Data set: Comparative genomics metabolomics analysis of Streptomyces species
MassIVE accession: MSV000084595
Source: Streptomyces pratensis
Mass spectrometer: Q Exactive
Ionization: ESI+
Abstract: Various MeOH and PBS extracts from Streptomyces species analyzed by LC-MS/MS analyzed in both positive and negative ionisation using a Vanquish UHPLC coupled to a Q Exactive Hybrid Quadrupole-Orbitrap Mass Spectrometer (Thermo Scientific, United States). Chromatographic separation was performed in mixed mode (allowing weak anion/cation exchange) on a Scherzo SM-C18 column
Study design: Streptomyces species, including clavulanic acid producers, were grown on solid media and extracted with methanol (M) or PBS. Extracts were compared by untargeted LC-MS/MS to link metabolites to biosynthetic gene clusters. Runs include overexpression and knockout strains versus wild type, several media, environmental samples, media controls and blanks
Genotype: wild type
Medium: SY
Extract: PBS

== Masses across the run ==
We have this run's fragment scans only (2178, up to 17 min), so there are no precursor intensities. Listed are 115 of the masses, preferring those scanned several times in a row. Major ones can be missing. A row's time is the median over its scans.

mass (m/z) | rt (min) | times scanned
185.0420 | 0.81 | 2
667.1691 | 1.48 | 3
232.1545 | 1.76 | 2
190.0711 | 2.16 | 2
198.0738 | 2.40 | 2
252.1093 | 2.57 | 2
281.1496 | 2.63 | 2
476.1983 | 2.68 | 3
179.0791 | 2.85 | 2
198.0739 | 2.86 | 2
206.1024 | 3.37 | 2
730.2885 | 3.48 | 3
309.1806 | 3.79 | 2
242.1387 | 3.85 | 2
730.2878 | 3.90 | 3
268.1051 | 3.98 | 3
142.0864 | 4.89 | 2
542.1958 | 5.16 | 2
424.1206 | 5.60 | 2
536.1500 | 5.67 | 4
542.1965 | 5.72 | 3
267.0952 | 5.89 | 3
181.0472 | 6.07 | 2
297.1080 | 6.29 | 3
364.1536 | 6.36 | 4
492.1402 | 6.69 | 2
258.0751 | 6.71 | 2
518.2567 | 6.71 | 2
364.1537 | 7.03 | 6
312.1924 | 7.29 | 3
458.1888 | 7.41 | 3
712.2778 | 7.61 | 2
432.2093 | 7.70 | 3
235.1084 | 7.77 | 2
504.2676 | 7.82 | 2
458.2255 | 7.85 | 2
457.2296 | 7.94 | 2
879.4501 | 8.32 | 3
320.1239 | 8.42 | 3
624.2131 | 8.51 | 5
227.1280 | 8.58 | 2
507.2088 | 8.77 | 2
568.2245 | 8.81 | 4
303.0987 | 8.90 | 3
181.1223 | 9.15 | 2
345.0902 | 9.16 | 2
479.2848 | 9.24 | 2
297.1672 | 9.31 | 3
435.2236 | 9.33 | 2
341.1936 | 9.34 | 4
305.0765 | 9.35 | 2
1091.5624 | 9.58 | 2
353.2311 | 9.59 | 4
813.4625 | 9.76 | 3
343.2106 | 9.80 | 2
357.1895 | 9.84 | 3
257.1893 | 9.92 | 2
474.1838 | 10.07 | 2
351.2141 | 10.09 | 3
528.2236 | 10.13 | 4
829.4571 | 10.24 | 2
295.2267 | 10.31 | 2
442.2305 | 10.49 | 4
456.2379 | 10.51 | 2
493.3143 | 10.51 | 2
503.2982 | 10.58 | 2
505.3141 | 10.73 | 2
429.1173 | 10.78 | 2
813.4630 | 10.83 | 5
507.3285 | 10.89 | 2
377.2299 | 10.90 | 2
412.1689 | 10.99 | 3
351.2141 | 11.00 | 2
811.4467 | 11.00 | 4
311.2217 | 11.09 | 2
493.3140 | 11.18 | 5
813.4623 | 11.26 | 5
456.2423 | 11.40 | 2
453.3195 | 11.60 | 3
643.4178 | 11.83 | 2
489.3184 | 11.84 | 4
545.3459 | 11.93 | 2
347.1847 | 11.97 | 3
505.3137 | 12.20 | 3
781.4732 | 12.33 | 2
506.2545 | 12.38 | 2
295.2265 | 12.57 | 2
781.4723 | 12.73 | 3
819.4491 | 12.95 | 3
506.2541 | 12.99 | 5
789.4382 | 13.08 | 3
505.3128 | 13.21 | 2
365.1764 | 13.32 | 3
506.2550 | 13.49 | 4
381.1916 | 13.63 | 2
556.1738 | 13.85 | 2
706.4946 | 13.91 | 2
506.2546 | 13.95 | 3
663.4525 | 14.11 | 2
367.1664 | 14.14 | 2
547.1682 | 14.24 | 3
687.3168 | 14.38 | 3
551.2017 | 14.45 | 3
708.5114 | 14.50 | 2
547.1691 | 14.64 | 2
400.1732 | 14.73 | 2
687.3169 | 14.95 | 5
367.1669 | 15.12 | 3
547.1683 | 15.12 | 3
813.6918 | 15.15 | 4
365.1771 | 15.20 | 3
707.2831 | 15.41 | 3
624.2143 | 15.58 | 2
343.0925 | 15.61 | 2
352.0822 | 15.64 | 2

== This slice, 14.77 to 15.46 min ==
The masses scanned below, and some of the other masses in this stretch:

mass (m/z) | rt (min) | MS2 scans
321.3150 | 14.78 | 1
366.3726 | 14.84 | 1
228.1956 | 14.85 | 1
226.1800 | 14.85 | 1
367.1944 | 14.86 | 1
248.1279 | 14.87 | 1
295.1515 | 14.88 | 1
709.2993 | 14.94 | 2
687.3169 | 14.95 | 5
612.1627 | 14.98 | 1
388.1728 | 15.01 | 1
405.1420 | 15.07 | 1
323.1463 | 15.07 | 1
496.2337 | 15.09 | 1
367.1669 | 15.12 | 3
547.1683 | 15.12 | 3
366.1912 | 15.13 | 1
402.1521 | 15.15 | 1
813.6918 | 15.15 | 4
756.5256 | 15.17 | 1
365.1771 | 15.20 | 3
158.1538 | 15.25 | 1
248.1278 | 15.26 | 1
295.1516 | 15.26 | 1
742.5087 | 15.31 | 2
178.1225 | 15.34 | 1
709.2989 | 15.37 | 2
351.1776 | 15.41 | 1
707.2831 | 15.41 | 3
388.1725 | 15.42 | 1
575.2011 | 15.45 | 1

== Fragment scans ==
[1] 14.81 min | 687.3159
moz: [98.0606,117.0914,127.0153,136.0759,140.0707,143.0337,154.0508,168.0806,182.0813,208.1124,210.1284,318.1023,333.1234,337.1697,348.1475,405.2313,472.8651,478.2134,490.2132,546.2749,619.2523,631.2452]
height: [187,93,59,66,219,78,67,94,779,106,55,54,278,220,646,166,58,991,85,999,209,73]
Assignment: Small ions: 140.0707 C7H10NO2+, 136.0759 C8H10NO+, 117.0914 C6H13O2+, 98.0606 C5H8NO+. No formula scored well. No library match.

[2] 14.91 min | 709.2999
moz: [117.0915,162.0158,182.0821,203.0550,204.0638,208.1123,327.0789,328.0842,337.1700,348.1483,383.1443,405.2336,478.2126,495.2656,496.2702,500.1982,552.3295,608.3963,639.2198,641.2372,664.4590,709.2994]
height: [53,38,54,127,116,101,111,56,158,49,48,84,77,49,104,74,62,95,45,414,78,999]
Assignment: Mass differences fit C5H8 to 641.2372. Small ions: 117.0915 C6H13O2+. Formula candidates: C34H49N2O12S+ 0.21. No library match.

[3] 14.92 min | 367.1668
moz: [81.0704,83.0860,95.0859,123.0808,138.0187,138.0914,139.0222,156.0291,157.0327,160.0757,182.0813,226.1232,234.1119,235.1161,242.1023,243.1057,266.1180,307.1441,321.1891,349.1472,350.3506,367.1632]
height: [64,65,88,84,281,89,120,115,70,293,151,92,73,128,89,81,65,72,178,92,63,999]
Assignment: Small ions: 138.0914 C8H12NO+, 123.0808 C8H11O+, 95.0859 C7H11+, 83.0860 C6H11+, 81.0704 C6H9+. No formula scored well. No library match.

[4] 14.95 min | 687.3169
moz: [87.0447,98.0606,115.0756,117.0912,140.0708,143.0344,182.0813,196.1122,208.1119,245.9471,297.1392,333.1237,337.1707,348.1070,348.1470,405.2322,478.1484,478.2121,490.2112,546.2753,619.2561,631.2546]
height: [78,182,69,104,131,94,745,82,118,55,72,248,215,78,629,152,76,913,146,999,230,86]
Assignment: Mass differences fit C5H8 to 619.2561. Small ions: 143.0344 C6H7O4+, 140.0708 C7H10NO2+, 117.0912 C6H13O2+, 115.0756 C6H11O2+, 98.0606 C5H8NO+, 87.0447 C4H7O2+. No formula scored well. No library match.

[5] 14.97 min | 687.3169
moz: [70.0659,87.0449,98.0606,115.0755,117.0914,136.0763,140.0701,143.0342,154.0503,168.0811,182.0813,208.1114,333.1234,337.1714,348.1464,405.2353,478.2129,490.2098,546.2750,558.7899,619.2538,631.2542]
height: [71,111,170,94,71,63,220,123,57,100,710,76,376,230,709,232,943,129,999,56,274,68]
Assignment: Mass differences fit C5H8 to 619.2538. Small ions: 154.0503 C7H8NO3+, 143.0342 C6H7O4+, 136.0763 C8H10NO+, 117.0914 C6H13O2+, 115.0755 C6H11O2+, 98.0606 C5H8NO+. No formula scored well. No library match.

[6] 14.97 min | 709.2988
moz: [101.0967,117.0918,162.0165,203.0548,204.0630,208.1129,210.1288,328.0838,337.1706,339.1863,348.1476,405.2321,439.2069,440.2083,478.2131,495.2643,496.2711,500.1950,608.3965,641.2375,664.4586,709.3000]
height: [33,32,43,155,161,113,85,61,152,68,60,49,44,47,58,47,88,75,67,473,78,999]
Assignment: Mass differences fit C5H8 to 641.2375. Small ions: 117.0918 C6H13O2+, 101.0967 C6H13O+. No formula scored well. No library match.

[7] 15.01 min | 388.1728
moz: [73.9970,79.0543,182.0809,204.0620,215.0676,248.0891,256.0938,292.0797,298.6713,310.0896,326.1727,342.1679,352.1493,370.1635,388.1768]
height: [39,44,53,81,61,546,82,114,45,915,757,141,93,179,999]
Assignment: Mass differences fit H2O to 370.1635, CH2O2 to 342.1679. No formula scored well. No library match.

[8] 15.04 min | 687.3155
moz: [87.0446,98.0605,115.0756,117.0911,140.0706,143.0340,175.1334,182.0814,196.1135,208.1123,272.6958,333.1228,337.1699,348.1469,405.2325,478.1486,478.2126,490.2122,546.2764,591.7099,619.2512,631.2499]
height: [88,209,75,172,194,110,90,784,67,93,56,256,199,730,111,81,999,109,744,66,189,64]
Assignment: Small ions: 143.0340 C6H7O4+, 140.0706 C7H10NO2+, 117.0911 C6H13O2+, 115.0756 C6H11O2+, 98.0605 C5H8NO+, 87.0446 C4H7O2+. No formula scored well. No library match.

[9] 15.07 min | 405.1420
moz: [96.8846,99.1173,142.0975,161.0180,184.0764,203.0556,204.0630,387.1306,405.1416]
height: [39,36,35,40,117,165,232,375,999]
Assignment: Small ions: 142.0975 C6H12N3O+, 99.1173 C7H15+. No formula scored well. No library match.

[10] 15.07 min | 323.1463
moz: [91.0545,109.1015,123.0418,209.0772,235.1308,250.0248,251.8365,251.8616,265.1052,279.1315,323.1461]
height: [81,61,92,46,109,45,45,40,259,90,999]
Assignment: Ion formula probably C15H24NaO6+. Estimated probability 0.89.
Annotated peaks: m/z 91.0545 C7H7+; m/z 109.1015 C8H13+; m/z 123.0418 C5H8NaO2+; m/z 235.1308 C12H20NaO3+ (loss of C3H4O3); m/z 265.1052 C12H18NaO5+ (loss of C3H6O); m/z 323.1461 C15H24NaO6+ precursor

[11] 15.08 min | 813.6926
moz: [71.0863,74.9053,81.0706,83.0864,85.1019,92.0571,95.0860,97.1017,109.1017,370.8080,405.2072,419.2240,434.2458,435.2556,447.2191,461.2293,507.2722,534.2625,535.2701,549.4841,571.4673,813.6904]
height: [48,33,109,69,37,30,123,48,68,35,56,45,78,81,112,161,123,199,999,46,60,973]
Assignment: Small ions: 109.1017 C8H13+, 95.0860 C7H11+, 81.0706 C6H9+. No formula scored well. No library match.

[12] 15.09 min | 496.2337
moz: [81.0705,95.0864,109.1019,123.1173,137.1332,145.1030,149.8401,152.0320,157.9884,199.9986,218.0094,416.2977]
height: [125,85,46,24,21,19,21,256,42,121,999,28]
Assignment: Formula candidates: C28H34NO7+ 0.81. The first would be C28H33NO7 as [M+H]+. If C28H34NO7+: assigned ions: 109.1019 C8H13+, 95.0864 C7H11+, 81.0705 C6H9+. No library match.

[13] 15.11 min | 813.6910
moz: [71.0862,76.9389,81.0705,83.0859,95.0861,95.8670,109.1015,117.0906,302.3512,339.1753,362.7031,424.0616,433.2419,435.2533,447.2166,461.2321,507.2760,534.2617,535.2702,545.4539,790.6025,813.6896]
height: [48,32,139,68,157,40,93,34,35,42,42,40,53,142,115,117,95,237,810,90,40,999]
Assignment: Small ions: 109.1015 C8H13+, 95.0861 C7H11+, 83.0859 C6H11+, 81.0705 C6H9+, 71.0862 C5H11+. No formula scored well. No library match.

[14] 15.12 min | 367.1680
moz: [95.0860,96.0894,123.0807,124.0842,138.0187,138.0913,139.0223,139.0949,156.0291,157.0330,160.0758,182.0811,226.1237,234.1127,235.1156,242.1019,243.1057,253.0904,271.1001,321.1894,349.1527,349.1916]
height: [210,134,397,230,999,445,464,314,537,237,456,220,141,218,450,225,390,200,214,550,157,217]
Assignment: Small ions: 138.0913 C8H12NO+, 123.0807 C8H11O+, 95.0860 C7H11+. No formula scored well. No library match.

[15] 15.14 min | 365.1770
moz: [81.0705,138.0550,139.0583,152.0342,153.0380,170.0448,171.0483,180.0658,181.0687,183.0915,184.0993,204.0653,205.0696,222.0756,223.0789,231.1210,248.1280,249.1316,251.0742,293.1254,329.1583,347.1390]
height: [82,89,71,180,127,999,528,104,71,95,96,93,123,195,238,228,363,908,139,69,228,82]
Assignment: Small ions: 138.0550 C7H8NO2+, 81.0705 C6H9+. No formula scored well. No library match.

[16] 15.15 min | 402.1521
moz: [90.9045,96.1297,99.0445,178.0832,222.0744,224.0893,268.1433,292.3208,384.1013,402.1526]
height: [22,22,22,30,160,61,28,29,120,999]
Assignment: Likely formula C19H25NO7 ([M+Na]+, ion C19H25NNaO7+). Another ion of the same compound would help confirm this. Estimated probability 0.73.
Annotated peaks: m/z 99.0445 C5H7O2+; m/z 178.0832 C8H13NNaO2+; m/z 222.0744 C9H13NNaO4+; m/z 224.0893 C9H15NNaO4+; m/z 268.1433 C16H21NaO2+•; m/z 402.1526 C19H25NNaO7+ precursor

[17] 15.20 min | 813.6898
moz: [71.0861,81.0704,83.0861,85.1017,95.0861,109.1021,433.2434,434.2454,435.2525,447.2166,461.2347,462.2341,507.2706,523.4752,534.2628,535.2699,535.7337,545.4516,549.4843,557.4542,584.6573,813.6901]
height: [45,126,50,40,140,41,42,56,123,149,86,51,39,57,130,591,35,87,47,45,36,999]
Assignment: Small ions: 95.0861 C7H11+, 85.1017 C6H13+, 83.0861 C6H11+, 81.0704 C6H9+, 71.0861 C5H11+. No formula scored well. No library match.

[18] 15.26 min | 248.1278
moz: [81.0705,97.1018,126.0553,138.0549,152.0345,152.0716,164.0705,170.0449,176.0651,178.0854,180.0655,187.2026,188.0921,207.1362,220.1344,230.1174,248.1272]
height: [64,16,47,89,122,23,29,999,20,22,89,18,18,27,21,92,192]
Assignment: Composition C14H18NO3+; not identified further. Much of the strong signal is not assigned to this ion.

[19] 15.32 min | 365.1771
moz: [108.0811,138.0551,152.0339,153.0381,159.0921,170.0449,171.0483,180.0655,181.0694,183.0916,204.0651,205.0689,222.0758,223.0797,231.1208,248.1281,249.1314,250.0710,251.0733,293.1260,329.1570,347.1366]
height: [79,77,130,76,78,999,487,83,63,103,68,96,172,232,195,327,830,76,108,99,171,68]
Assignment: Mass differences fit 2 H2O to 329.1570. Small ions: 159.0921 C10H11N2+, 138.0551 C7H8NO2+, 108.0811 C7H10N+. No formula scored well. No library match.

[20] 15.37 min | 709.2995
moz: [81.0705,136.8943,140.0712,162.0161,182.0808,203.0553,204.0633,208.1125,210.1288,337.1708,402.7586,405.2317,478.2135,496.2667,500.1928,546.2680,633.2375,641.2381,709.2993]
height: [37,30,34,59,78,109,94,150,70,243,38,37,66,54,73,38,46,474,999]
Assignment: Mass differences fit C5H8 to 641.2381. Small ions: 140.0712 C7H10NO2+, 81.0705 C6H9+. No formula scored well. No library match.

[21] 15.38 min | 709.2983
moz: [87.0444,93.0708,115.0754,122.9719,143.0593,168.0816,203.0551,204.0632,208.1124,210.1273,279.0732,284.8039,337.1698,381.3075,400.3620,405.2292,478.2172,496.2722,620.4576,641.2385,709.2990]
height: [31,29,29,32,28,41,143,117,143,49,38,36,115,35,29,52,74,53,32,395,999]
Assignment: Mass differences fit C5H8 to 641.2385. Small ions: 168.0816 C12H10N+, 115.0754 C6H11O2+, 87.0444 C4H7O2+. No formula scored well. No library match.

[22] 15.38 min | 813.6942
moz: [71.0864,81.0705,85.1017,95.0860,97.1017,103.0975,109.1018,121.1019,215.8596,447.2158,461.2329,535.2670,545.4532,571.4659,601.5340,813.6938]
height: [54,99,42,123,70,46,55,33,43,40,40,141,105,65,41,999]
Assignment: Ion formula probably C50H94NaO6+. Estimated probability 0.61.
Annotated peaks: m/z 71.0864 C5H11+; m/z 81.0705 C6H9+; m/z 85.1017 C6H13+; m/z 95.0860 C7H11+; m/z 97.1017 C7H13+; m/z 109.1018 C8H13+; m/z 121.1019 C9H13+; m/z 545.4532 C33H62NaO4+; m/z 813.6938 C50H94NaO6+ precursor

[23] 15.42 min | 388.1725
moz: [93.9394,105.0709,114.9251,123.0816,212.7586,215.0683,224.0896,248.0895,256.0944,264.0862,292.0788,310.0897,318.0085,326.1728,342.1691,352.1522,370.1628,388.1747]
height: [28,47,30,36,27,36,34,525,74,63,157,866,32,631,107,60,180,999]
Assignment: Likely formula C19H27NO6 ([M+Na]+, ion C19H27NNaO6+). Estimated probability 0.97.
Annotated peaks: m/z 105.0709 C8H9+; m/z 123.0816 C8H11O+; m/z 215.0683 C11H12NaO3+; m/z 248.0895 C11H15NNaO4+; m/z 256.0944 C13H15NNaO3+; m/z 264.0862 C13H14NO5+; m/z 292.0788 C12H15NNaO6+ (loss of C7H12); m/z 326.1728 C18H25NNaO3+ (loss of CH2O3); m/z 342.1691 C18H25NNaO4+ (loss of CH2O2); m/z 370.1628 C19H25NNaO5+ (loss of H2O); m/z 388.1747 C19H27NNaO6+ precursor
Structure candidates for C19H27NO6 [M+Na]+, most likely first: Harzianic acid, CCCC=CC=CC(O)=C1C(=O)C(CC(O)(C(=O)O)C(C)C)N(C)C1=O, p=0.44; CCCC=CC=CC(O)=C1C(=O)NC(CC(O)(C(=O)O)C(C)CC)C1=O (in silico), p=0.03; not listed, p=0.53

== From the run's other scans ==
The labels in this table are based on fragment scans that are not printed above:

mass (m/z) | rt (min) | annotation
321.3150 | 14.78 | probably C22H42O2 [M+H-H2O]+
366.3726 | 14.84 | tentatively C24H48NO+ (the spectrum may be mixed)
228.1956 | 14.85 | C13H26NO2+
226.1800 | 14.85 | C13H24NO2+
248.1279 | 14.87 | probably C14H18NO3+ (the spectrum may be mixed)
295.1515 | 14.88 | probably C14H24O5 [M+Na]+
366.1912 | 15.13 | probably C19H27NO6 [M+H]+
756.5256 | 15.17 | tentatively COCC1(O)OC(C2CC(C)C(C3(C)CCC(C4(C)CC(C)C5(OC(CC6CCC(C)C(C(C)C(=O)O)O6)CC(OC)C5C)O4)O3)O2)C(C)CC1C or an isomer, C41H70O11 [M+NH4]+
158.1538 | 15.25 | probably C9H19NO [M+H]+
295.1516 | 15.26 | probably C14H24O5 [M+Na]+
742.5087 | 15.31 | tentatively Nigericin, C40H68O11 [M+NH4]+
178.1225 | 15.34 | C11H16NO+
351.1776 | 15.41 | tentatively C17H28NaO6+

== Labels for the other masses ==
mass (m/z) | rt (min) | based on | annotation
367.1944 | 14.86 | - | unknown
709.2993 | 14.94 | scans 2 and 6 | unknown
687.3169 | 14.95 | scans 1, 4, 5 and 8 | unknown
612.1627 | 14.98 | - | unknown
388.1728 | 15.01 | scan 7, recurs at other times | unknown (perhaps background, or a peak's tail)
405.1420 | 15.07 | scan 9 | unknown
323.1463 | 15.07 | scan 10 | tentatively C15H24NaO6+
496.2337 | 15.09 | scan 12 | unknown
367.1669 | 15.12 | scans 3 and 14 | unknown
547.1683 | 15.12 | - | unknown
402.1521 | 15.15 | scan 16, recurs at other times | probably C19H25NO7 [M+Na]+ (perhaps background, or a peak's tail)
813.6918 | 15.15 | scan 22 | tentatively C50H94NaO6+
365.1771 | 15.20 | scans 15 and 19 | unknown
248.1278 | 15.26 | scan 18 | probably C14H18NO3+ (the spectrum may be mixed)
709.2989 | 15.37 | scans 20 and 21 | unknown
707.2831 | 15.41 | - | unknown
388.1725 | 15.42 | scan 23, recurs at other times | probably C19H27NO6 [M+Na]+ (perhaps background, or a peak's tail)
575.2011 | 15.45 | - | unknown